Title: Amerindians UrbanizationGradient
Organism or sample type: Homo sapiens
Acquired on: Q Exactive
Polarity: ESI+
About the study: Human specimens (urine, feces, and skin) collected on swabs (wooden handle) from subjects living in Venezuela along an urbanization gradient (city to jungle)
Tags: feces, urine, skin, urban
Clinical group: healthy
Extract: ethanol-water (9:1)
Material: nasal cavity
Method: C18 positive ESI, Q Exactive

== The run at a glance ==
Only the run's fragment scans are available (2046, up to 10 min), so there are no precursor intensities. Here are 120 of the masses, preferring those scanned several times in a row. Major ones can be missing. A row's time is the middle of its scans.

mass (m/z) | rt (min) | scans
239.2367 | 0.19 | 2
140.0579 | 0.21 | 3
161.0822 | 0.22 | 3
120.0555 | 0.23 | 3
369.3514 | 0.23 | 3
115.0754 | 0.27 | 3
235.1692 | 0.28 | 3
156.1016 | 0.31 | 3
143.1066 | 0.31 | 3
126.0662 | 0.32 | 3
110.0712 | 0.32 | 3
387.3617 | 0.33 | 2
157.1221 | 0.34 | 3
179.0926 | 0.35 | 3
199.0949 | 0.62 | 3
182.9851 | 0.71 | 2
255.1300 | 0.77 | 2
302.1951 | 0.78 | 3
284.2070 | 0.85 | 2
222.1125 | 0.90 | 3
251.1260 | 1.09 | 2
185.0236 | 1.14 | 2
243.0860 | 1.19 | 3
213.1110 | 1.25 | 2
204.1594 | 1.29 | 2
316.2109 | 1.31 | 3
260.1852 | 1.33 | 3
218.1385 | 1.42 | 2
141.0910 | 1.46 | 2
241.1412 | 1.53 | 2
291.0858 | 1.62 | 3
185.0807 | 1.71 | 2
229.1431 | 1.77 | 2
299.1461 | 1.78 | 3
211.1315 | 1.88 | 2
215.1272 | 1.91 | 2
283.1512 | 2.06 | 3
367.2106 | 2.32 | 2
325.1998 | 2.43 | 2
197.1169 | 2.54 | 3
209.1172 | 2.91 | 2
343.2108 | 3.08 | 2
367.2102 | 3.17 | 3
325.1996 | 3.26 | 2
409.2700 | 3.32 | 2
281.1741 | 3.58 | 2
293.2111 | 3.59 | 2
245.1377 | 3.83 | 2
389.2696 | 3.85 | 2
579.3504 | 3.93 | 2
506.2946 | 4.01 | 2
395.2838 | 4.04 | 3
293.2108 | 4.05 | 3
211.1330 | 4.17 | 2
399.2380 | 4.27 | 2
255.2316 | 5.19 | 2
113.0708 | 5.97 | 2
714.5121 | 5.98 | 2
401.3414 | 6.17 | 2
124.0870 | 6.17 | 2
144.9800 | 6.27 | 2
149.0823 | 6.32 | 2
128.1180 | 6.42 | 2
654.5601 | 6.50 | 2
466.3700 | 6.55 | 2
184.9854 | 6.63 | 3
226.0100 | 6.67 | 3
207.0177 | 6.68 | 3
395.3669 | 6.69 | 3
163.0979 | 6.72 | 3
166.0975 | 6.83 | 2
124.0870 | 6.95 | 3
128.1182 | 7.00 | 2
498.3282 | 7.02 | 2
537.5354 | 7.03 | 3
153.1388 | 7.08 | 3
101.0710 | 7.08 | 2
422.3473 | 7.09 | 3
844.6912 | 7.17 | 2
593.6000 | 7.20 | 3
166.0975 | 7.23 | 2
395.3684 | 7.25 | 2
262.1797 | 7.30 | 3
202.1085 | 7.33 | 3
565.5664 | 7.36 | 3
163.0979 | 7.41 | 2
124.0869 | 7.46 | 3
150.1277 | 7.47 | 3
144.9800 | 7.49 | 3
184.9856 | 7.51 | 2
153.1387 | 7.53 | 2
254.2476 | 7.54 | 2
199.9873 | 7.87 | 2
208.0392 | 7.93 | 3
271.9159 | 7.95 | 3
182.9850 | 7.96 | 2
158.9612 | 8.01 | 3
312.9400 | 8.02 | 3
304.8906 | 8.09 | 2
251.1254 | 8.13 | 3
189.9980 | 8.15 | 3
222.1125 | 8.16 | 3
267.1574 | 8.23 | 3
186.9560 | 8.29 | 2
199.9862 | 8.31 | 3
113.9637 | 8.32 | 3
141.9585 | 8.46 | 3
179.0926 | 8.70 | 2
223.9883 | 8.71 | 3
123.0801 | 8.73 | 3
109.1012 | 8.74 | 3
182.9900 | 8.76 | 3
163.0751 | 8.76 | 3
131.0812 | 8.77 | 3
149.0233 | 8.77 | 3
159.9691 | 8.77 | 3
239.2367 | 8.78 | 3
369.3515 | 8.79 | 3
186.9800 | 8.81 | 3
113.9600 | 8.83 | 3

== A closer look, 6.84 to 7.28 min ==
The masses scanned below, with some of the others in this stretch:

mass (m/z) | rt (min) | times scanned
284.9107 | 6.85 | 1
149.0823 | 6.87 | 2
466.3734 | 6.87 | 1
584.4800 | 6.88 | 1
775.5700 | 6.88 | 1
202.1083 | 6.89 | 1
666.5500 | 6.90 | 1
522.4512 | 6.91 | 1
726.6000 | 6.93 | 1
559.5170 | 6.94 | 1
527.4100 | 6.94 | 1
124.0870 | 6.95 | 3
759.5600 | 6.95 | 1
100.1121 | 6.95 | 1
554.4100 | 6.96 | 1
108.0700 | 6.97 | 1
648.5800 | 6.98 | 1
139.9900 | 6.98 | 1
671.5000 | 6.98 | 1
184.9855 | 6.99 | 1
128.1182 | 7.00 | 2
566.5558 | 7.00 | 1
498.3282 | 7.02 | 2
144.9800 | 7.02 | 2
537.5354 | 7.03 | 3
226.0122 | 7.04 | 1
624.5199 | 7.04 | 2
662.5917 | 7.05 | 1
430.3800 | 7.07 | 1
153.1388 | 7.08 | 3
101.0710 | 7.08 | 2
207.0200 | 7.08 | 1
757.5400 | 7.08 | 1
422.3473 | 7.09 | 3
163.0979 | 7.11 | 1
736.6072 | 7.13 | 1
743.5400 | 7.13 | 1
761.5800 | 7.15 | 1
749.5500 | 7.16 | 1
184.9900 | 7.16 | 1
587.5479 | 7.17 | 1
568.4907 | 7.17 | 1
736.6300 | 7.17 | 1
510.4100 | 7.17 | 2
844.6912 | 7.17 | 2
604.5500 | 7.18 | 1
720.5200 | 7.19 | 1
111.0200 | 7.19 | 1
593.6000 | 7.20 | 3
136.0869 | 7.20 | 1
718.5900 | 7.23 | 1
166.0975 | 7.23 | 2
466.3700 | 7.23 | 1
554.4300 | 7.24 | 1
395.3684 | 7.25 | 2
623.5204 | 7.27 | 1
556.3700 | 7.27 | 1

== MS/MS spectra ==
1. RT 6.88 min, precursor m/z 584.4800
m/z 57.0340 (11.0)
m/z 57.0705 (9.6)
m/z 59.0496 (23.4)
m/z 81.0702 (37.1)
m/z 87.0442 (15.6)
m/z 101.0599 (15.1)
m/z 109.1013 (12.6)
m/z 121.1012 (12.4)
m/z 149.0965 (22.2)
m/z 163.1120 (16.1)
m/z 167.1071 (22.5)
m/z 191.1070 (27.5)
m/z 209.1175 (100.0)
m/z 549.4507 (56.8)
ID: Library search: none. No confident formula. By mass alone: 163.1120 C11H15O+, 149.0965 C10H13O+, 109.1013 C8H13+, 101.0599 C5H9O2+, 87.0442 C4H7O2+, 81.0702 C6H9+, 59.0496 C3H7O+, 57.0705 C4H9+, 57.0340 C3H5O+.

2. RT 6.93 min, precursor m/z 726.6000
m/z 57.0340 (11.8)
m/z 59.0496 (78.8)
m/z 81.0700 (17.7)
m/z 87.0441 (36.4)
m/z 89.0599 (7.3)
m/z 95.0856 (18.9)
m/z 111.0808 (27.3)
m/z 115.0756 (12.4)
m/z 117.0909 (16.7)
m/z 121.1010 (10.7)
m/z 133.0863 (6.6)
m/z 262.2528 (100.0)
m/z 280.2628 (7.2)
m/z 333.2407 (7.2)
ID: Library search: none. Candidate ion formulas, none certain: C46H80NO5+, score 0.19. By mass alone: 115.0756 C6H11O2+, 111.0808 C7H11O+, 95.0856 C7H11+, 89.0599 C4H9O2+, 87.0441 C4H7O2+, 81.0700 C6H9+, 59.0496 C3H7O+, 57.0340 C3H5O+.

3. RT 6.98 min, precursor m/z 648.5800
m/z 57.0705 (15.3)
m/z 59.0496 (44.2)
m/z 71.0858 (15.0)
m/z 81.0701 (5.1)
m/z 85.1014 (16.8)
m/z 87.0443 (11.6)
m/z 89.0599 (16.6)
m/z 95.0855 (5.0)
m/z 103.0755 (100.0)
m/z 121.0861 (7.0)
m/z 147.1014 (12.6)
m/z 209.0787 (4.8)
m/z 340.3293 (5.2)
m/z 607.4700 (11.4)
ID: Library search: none. Candidate ion formulas, none certain: C37H78NO7+, score 0.10. By mass alone: 103.0755 C5H11O2+, 89.0599 C4H9O2+, 87.0443 C4H7O2+, 85.1014 C6H13+, 81.0701 C6H9+, 71.0858 C5H11+, 59.0496 C3H7O+, 57.0705 C4H9+.

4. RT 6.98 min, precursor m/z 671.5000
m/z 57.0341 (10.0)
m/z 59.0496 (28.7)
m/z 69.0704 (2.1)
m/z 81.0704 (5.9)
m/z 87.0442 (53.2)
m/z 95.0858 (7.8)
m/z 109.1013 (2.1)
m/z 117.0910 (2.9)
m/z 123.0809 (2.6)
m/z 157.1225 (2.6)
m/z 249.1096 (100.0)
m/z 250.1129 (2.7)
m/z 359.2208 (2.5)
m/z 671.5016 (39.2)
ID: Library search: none. No confident formula. By mass alone: 95.0858 C7H11+, 87.0442 C4H7O2+, 81.0704 C6H9+, 59.0496 C3H7O+, 57.0341 C3H5O+.

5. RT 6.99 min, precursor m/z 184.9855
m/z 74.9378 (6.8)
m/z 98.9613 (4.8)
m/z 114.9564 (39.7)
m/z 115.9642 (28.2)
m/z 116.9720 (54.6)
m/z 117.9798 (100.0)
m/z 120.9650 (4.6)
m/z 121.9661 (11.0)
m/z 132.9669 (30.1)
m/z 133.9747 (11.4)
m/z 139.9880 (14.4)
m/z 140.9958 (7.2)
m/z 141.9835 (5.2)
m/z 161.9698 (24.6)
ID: Likely inorganic or metal-containing ion.

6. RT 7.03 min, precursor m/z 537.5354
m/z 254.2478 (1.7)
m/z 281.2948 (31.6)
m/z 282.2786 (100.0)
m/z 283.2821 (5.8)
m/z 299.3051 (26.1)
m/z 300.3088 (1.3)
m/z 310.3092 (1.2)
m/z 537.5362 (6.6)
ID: Tentatively N-[2-(hexadecanoylamino)ethyl]hexadecanamide, CCCCCCCCCCCCCCCC(=O)NCCNC(=O)CCCCCCCCCCCCCCC or a related isomer (C34H68N2O2, [M+H]+). Class: Fatty Acyls.
Peak formulas, by exact mass: m/z 281.2948 C18H37N2+; m/z 282.2786 C18H36NO+; m/z 299.3051 C18H39N2O+; m/z 537.5362 precursor

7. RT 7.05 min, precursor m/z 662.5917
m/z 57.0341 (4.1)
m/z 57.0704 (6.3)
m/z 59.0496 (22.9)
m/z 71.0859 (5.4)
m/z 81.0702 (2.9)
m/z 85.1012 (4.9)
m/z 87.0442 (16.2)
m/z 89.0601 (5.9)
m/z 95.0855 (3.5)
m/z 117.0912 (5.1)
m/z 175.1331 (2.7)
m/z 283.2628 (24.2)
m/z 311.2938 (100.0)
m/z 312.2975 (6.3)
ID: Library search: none. Candidate ion formulas, none certain: C38H80NO7+, score 0.62. If C38H80NO7+: fragments: 311.2938 C20H39O2+, 283.2628 C18H35O2+, 117.0912 C6H13O2+, 87.0442 C4H7O2+, 85.1012 C6H13+, 71.0859 C5H11+, 59.0496 C3H7O+, 57.0704 C4H9+, 57.0341 C3H5O+.

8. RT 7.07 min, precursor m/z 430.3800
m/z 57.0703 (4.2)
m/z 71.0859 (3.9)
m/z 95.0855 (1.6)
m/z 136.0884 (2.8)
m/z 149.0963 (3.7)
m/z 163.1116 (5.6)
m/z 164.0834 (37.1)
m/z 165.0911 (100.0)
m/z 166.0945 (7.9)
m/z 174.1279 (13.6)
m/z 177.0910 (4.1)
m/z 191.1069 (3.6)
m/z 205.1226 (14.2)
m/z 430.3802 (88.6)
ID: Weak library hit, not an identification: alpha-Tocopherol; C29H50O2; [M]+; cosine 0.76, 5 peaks. Candidate ion formulas, none certain: C25H53NO2P+, score 0.10. By mass alone: 174.1279 C12H16N+.

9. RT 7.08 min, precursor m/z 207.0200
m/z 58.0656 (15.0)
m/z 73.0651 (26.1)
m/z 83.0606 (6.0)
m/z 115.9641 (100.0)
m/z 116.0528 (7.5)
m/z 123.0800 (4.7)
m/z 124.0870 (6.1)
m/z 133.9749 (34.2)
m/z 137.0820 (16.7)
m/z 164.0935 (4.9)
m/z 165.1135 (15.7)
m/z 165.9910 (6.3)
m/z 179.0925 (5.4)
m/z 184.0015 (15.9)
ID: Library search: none. No confident formula.

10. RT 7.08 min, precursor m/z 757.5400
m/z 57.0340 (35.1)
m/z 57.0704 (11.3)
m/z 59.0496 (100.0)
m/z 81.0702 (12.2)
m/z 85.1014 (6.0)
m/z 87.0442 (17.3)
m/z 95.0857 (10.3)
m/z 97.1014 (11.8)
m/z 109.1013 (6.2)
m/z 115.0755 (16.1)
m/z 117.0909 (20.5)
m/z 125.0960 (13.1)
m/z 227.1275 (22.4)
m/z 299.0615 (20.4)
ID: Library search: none. No confident formula. By mass alone: 115.0755 C6H11O2+, 109.1013 C8H13+, 97.1014 C7H13+, 95.0857 C7H11+, 87.0442 C4H7O2+, 85.1014 C6H13+, 81.0702 C6H9+, 59.0496 C3H7O+, 57.0704 C4H9+, 57.0340 C3H5O+.

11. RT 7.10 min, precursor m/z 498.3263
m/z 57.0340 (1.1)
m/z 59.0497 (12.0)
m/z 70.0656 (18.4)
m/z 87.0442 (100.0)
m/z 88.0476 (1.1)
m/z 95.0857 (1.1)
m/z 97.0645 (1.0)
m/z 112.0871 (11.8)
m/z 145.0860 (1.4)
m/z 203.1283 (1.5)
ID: Likely formula C23H44O10 ([M+NH4]+, ion C23H48NO10+).
Peak formulas, by exact mass: m/z 59.0497 C3H7O+; m/z 87.0442 C4H7O2+
Structure candidates for C23H44O10 [M+NH4]+, most likely first: CC(COC(C)COC(C)COC(C)COC(C)COC(C)COC(C)COC=O)OC=O (in silico), p=0.17; none of these, p=0.83

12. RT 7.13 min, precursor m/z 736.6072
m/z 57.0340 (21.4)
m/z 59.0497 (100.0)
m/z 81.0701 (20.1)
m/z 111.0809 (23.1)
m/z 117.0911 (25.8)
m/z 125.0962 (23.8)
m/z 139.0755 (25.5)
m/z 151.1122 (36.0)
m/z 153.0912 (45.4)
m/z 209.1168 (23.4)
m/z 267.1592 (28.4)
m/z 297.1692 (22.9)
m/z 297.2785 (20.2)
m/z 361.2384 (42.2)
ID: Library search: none. Candidate ion formulas, none certain: C44H82NO7+, score 0.83. The first would be C44H81NO7 as [M+H]+. If C44H82NO7+: assigned product ions: 361.2384 C22H33O4+, 297.2785 C19H37O2+, 297.1692 C16H25O5+, 267.1592 C15H23O4+, 209.1168 C12H17O3+, 153.0912 C9H13O2+, 151.1122 C10H15O+, 139.0755 C8H11O2+, 117.0911 C6H13O2+, 111.0809 C7H11O+, 81.0701 C6H9+, 59.0497 C3H7O+, 57.0340 C3H5O+.

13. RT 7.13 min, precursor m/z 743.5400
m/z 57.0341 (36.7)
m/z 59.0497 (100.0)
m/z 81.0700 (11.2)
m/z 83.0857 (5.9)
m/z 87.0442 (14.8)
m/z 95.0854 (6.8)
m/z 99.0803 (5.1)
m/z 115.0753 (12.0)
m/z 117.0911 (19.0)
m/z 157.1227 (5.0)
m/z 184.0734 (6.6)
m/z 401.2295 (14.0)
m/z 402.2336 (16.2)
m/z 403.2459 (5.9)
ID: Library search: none. Candidate ion formulas, none certain: C40H75N2O10+, score 0.10. By mass alone: 117.0911 C6H13O2+, 95.0854 C7H11+, 87.0442 C4H7O2+, 83.0857 C6H11+, 81.0700 C6H9+, 59.0497 C3H7O+, 57.0341 C3H5O+.

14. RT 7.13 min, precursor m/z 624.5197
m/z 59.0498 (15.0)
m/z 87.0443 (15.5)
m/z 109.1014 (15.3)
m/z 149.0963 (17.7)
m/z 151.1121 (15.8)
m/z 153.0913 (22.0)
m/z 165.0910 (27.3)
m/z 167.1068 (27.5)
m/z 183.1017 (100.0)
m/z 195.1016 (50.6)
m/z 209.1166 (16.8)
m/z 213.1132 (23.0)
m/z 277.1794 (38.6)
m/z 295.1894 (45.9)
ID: Ion formula probably C37H70NO6+.
Peak formulas, by exact mass: m/z 59.0498 C3H7O+; m/z 87.0443 C4H7O2+; m/z 109.1014 C8H13+; m/z 149.0963 C10H13O+; m/z 151.1121 C10H15O+; m/z 153.0913 C9H13O2+; m/z 165.0910 C10H13O2+; m/z 167.1068 C10H15O2+; m/z 183.1017 C10H15O3+; m/z 195.1016 C11H15O3+; m/z 209.1166 C12H17O3+; m/z 213.1132 C11H17O4+; m/z 277.1794 C17H25O3+; m/z 295.1894 C17H27O4+

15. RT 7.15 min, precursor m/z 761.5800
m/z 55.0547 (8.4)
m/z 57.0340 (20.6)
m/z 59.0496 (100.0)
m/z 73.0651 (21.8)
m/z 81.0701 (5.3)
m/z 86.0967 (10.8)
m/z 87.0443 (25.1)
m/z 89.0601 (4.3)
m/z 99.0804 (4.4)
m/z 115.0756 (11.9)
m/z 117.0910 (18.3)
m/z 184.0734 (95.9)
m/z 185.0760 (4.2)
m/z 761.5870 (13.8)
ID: The ion is C41H82N2O8P+.
Peak formulas, by exact mass: m/z 55.0547 C4H7+; m/z 57.0340 C3H5O+; m/z 59.0496 C3H7O+; m/z 73.0651 C4H9O+; m/z 81.0701 C6H9+; m/z 86.0967 C5H12N+; m/z 87.0443 C4H7O2+; m/z 99.0804 C6H11O+; m/z 115.0756 C6H11O2+; m/z 117.0910 C6H13O2+; m/z 184.0734 C5H15NO4P+; m/z 761.5870 precursor

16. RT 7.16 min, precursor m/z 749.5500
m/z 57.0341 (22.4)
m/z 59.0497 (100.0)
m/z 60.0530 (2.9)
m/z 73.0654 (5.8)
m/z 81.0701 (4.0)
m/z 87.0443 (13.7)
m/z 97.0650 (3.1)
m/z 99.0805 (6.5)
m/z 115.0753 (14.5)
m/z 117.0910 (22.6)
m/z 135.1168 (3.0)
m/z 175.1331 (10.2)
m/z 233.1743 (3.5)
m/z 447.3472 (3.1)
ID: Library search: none. Candidate ion formulas, none certain: C51H73O4+, score 0.28. By mass alone: 117.0910 C6H13O2+, 99.0805 C6H11O+, 87.0443 C4H7O2+, 73.0654 C4H9O+, 59.0497 C3H7O+, 57.0341 C3H5O+.

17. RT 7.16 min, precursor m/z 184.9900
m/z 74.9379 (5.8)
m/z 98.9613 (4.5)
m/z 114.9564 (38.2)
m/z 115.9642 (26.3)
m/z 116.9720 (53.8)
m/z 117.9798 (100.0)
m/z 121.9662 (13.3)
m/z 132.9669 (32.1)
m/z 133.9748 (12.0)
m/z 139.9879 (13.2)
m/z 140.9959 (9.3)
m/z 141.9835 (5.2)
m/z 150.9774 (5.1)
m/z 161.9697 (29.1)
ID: Likely inorganic or metal-containing ion.

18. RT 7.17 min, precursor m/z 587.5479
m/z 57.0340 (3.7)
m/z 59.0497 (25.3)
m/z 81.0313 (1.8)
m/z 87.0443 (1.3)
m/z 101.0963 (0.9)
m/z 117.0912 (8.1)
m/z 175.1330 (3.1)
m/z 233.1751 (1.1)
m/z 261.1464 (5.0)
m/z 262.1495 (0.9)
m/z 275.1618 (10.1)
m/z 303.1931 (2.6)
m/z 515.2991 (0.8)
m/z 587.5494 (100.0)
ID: Tentatively N-[2-(hexadecanoylamino)ethyl]octadecanamide, CCCCCCCCCCCCCCCCCC(=O)NCCNC(=O)CCCCCCCCCCCCCCC or a related isomer (C36H72N2O2, [M+Na]+). Another ion of the same compound would help confirm this.
Peak formulas, by exact mass: m/z 57.0340 C3H5O+; m/z 59.0497 C3H7O+; m/z 81.0313 C3H6NaO+; m/z 87.0443 C4H7O2+; m/z 117.0912 C6H13O2+; m/z 587.5494 precursor

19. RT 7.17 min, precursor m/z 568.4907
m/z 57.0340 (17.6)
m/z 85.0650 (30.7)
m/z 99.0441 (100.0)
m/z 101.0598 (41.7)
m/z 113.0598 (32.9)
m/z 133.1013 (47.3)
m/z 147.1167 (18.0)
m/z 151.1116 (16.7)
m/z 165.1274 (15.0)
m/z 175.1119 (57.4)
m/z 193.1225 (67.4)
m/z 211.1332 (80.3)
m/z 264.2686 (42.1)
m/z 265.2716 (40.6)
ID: Likely formula C34H65NO5 ([M+H]+, ion C34H66NO5+). A better scan would help confirm this.
Peak formulas, by exact mass: m/z 57.0340 C3H5O+; m/z 85.0650 C5H9O+; m/z 99.0441 C5H7O2+; m/z 101.0598 C5H9O2+; m/z 113.0598 C6H9O2+; m/z 147.1167 C11H15+; m/z 151.1116 C10H15O+; m/z 165.1274 C11H17O+; m/z 175.1119 C12H15O+; m/z 193.1225 C12H17O2+; m/z 211.1332 C12H19O3+; m/z 264.2686 C18H34N+
Structure candidates for C34H65NO5 [M+H]+, most likely first: CC(C)CCCCCCCCCCCC(=O)OC(CCCCCCCCCCCC(C)C)CC(=O)NCC(=O)O, p=0.35; none of these, p=0.65

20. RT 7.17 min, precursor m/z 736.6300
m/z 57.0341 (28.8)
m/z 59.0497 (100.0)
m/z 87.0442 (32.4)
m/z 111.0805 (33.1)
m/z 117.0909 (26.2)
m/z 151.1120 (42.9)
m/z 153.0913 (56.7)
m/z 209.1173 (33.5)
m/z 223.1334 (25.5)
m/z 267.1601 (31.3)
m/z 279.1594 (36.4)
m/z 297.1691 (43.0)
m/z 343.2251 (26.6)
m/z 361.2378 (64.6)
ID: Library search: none. Candidate ion formulas, none certain: C41H86NO9+, score 0.50. By mass alone: 151.1120 C10H15O+, 111.0805 C7H11O+, 87.0442 C4H7O2+, 59.0497 C3H7O+, 57.0341 C3H5O+.

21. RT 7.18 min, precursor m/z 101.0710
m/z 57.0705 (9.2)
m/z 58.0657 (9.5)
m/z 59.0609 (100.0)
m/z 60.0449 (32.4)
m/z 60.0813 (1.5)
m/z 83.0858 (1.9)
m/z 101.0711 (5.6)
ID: The ion is C4H9N2O+. Class: Carboxylic acids and derivatives.
Peak formulas, by exact mass: m/z 58.0657 C3H8N+; m/z 59.0609 C2H7N2+; m/z 60.0449 C2H6NO+; m/z 101.0711 precursor

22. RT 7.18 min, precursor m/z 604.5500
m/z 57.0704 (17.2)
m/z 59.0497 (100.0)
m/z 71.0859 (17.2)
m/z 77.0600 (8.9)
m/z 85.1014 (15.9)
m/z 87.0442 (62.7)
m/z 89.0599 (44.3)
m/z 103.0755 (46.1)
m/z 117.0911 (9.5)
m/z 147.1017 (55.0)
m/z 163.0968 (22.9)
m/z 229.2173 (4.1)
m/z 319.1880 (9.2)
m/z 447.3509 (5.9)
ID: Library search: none. Candidate ion formulas, none certain: C35H74NO6+, score 0.68. The first would be C35H70O6 as [M+NH4]+. If C35H74NO6+: fragment formulas: 229.2173 C14H29O2+, 163.0968 C7H15O4+, 147.1017 C7H15O3+, 117.0911 C6H13O2+, 103.0755 C5H11O2+, 87.0442 C4H7O2+, 85.1014 C6H13+, 77.0600 C3H9O2+, 71.0859 C5H11+, 59.0497 C3H7O+, 57.0704 C4H9+.

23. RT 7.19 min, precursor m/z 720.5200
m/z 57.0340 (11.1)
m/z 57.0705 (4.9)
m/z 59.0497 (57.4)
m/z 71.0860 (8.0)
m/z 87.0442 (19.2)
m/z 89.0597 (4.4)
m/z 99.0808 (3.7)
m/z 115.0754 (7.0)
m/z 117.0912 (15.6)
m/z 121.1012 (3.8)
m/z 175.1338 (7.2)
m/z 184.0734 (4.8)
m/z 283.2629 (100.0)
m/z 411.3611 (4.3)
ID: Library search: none. Candidate ion formulas, none certain: C45H70NO6+, score 0.49; C38H75NO9P+, score 0.20. By mass alone: 117.0912 C6H13O2+, 115.0754 C6H11O2+, 87.0442 C4H7O2+, 71.0860 C5H11+, 59.0497 C3H7O+, 57.0340 C3H5O+.

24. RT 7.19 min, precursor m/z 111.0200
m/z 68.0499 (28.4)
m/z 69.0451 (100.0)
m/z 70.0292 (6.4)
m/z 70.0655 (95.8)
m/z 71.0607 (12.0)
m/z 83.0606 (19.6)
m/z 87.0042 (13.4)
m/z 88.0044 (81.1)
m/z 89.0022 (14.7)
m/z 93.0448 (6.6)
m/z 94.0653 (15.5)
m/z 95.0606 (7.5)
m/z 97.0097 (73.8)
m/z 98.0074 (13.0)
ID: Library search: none. No confident formula.

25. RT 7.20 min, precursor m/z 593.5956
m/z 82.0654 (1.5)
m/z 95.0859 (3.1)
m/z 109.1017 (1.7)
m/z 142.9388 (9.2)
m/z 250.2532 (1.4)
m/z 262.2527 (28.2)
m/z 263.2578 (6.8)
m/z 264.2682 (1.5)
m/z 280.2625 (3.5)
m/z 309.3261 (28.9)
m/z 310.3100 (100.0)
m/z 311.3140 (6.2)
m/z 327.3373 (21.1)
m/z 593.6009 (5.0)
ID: [M+H]+ of C38H76N2O2; probably CCCCCCCCCCCCCCCCCC(=O)NCCNC(=O)CCCCCCCCCCCCCCCCC or a near isomer. Class: Fatty Acyls.
Peak formulas, by exact mass: m/z 262.2527 C18H32N+; m/z 309.3261 C20H41N2+; m/z 310.3100 C20H40NO+; m/z 327.3373 C20H43N2O+; m/z 593.6009 precursor

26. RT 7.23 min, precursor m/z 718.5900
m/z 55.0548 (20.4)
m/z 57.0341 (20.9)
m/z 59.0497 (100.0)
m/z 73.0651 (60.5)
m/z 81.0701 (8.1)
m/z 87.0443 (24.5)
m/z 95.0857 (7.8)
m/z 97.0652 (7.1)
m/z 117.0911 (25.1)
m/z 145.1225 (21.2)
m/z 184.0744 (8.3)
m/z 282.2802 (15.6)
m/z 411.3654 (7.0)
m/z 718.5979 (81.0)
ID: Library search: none. No confident formula. By mass alone: 145.1225 C8H17O2+, 117.0911 C6H13O2+, 97.0652 C6H9O+, 95.0857 C7H11+, 87.0443 C4H7O2+, 81.0701 C6H9+, 73.0651 C4H9O+, 59.0497 C3H7O+, 57.0341 C3H5O+, 55.0548 C4H7+.

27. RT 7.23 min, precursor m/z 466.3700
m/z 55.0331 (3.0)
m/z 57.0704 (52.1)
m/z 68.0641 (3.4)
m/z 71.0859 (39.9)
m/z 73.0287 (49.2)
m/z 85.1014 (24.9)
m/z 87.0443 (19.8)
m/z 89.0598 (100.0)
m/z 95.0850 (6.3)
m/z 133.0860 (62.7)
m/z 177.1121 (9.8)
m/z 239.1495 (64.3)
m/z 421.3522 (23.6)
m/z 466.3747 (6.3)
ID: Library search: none. No confident formula. By mass alone: 95.0850 C7H11+, 89.0598 C4H9O2+, 87.0443 C4H7O2+, 85.1014 C6H13+, 73.0287 C3H5O2+, 71.0859 C5H11+, 57.0704 C4H9+.

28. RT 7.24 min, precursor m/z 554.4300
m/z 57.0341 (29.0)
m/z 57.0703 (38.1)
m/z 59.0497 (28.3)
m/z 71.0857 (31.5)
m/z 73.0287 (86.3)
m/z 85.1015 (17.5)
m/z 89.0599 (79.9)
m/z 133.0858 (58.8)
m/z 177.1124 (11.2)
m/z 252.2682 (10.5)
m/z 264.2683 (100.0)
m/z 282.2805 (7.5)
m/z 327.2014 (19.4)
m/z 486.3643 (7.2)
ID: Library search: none. No confident formula. By mass alone: 89.0599 C4H9O2+, 85.1015 C6H13+, 73.0287 C3H5O2+, 71.0857 C5H11+, 59.0497 C3H7O+, 57.0703 C4H9+, 57.0341 C3H5O+.

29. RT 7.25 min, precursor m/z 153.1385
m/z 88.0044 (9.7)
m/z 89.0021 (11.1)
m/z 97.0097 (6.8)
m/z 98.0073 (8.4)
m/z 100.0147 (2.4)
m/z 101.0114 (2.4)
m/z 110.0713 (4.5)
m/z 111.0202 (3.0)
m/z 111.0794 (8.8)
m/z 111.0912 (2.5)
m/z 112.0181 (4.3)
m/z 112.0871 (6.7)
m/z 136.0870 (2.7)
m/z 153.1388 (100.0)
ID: The ion is C9H17N2+. Another ion of the same compound would help confirm this.

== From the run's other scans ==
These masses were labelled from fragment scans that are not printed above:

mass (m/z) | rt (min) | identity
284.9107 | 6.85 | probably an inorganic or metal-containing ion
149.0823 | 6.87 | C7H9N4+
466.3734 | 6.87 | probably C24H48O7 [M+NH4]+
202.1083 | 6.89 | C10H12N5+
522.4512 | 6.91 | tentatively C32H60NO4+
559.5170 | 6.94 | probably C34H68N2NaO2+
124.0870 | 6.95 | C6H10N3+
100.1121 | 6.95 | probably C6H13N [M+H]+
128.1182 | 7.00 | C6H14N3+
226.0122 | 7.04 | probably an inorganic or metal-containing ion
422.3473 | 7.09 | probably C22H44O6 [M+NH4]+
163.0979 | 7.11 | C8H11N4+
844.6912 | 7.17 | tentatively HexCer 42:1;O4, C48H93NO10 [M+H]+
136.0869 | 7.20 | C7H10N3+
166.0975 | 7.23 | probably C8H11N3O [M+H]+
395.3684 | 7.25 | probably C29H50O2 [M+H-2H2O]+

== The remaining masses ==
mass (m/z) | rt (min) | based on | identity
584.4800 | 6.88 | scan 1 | no label
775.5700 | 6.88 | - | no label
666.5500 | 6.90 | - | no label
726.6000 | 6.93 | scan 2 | no label
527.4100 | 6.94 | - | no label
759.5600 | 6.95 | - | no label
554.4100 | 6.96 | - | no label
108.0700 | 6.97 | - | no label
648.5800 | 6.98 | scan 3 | no label
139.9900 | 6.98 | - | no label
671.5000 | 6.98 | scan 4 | no label
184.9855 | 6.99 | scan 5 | probably an inorganic or metal-containing ion
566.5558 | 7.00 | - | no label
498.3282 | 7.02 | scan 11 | probably C23H44O10 [M+NH4]+
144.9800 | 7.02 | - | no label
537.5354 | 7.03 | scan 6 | tentatively N-[2-(hexadecanoylamino)ethyl]hexadecanamide or an isomer, C34H68N2O2 [M+H]+, usually a lab contaminant
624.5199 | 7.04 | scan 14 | tentatively C37H70NO6+
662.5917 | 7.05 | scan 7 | no label
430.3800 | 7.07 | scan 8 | no label
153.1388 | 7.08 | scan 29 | probably C9H17N2+
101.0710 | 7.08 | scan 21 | C4H9N2O+
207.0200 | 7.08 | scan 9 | no label
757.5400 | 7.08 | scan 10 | no label
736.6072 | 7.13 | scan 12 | no label
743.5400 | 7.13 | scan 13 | no label
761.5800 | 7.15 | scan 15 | C41H82N2O8P+
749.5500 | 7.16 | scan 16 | no label
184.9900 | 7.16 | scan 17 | probably an inorganic or metal-containing ion
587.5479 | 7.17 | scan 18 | tentatively N-[2-(hexadecanoylamino)ethyl]octadecanamide or an isomer, C36H72N2O2 [M+Na]+, usually a lab contaminant
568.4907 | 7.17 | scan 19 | probably C34H65NO5 [M+H]+
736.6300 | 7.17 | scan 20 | no label
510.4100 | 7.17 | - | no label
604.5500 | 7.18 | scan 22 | no label
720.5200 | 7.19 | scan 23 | no label
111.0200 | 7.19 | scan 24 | no label
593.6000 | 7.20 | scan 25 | likely CCCCCCCCCCCCCCCCCC(=O)NCCNC(=O)CCCCCCCCCCCCCCCCC or an isomer, C38H76N2O2 [M+H]+, usually a lab contaminant
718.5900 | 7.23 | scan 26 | no label
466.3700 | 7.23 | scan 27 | no label
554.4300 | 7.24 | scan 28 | no label
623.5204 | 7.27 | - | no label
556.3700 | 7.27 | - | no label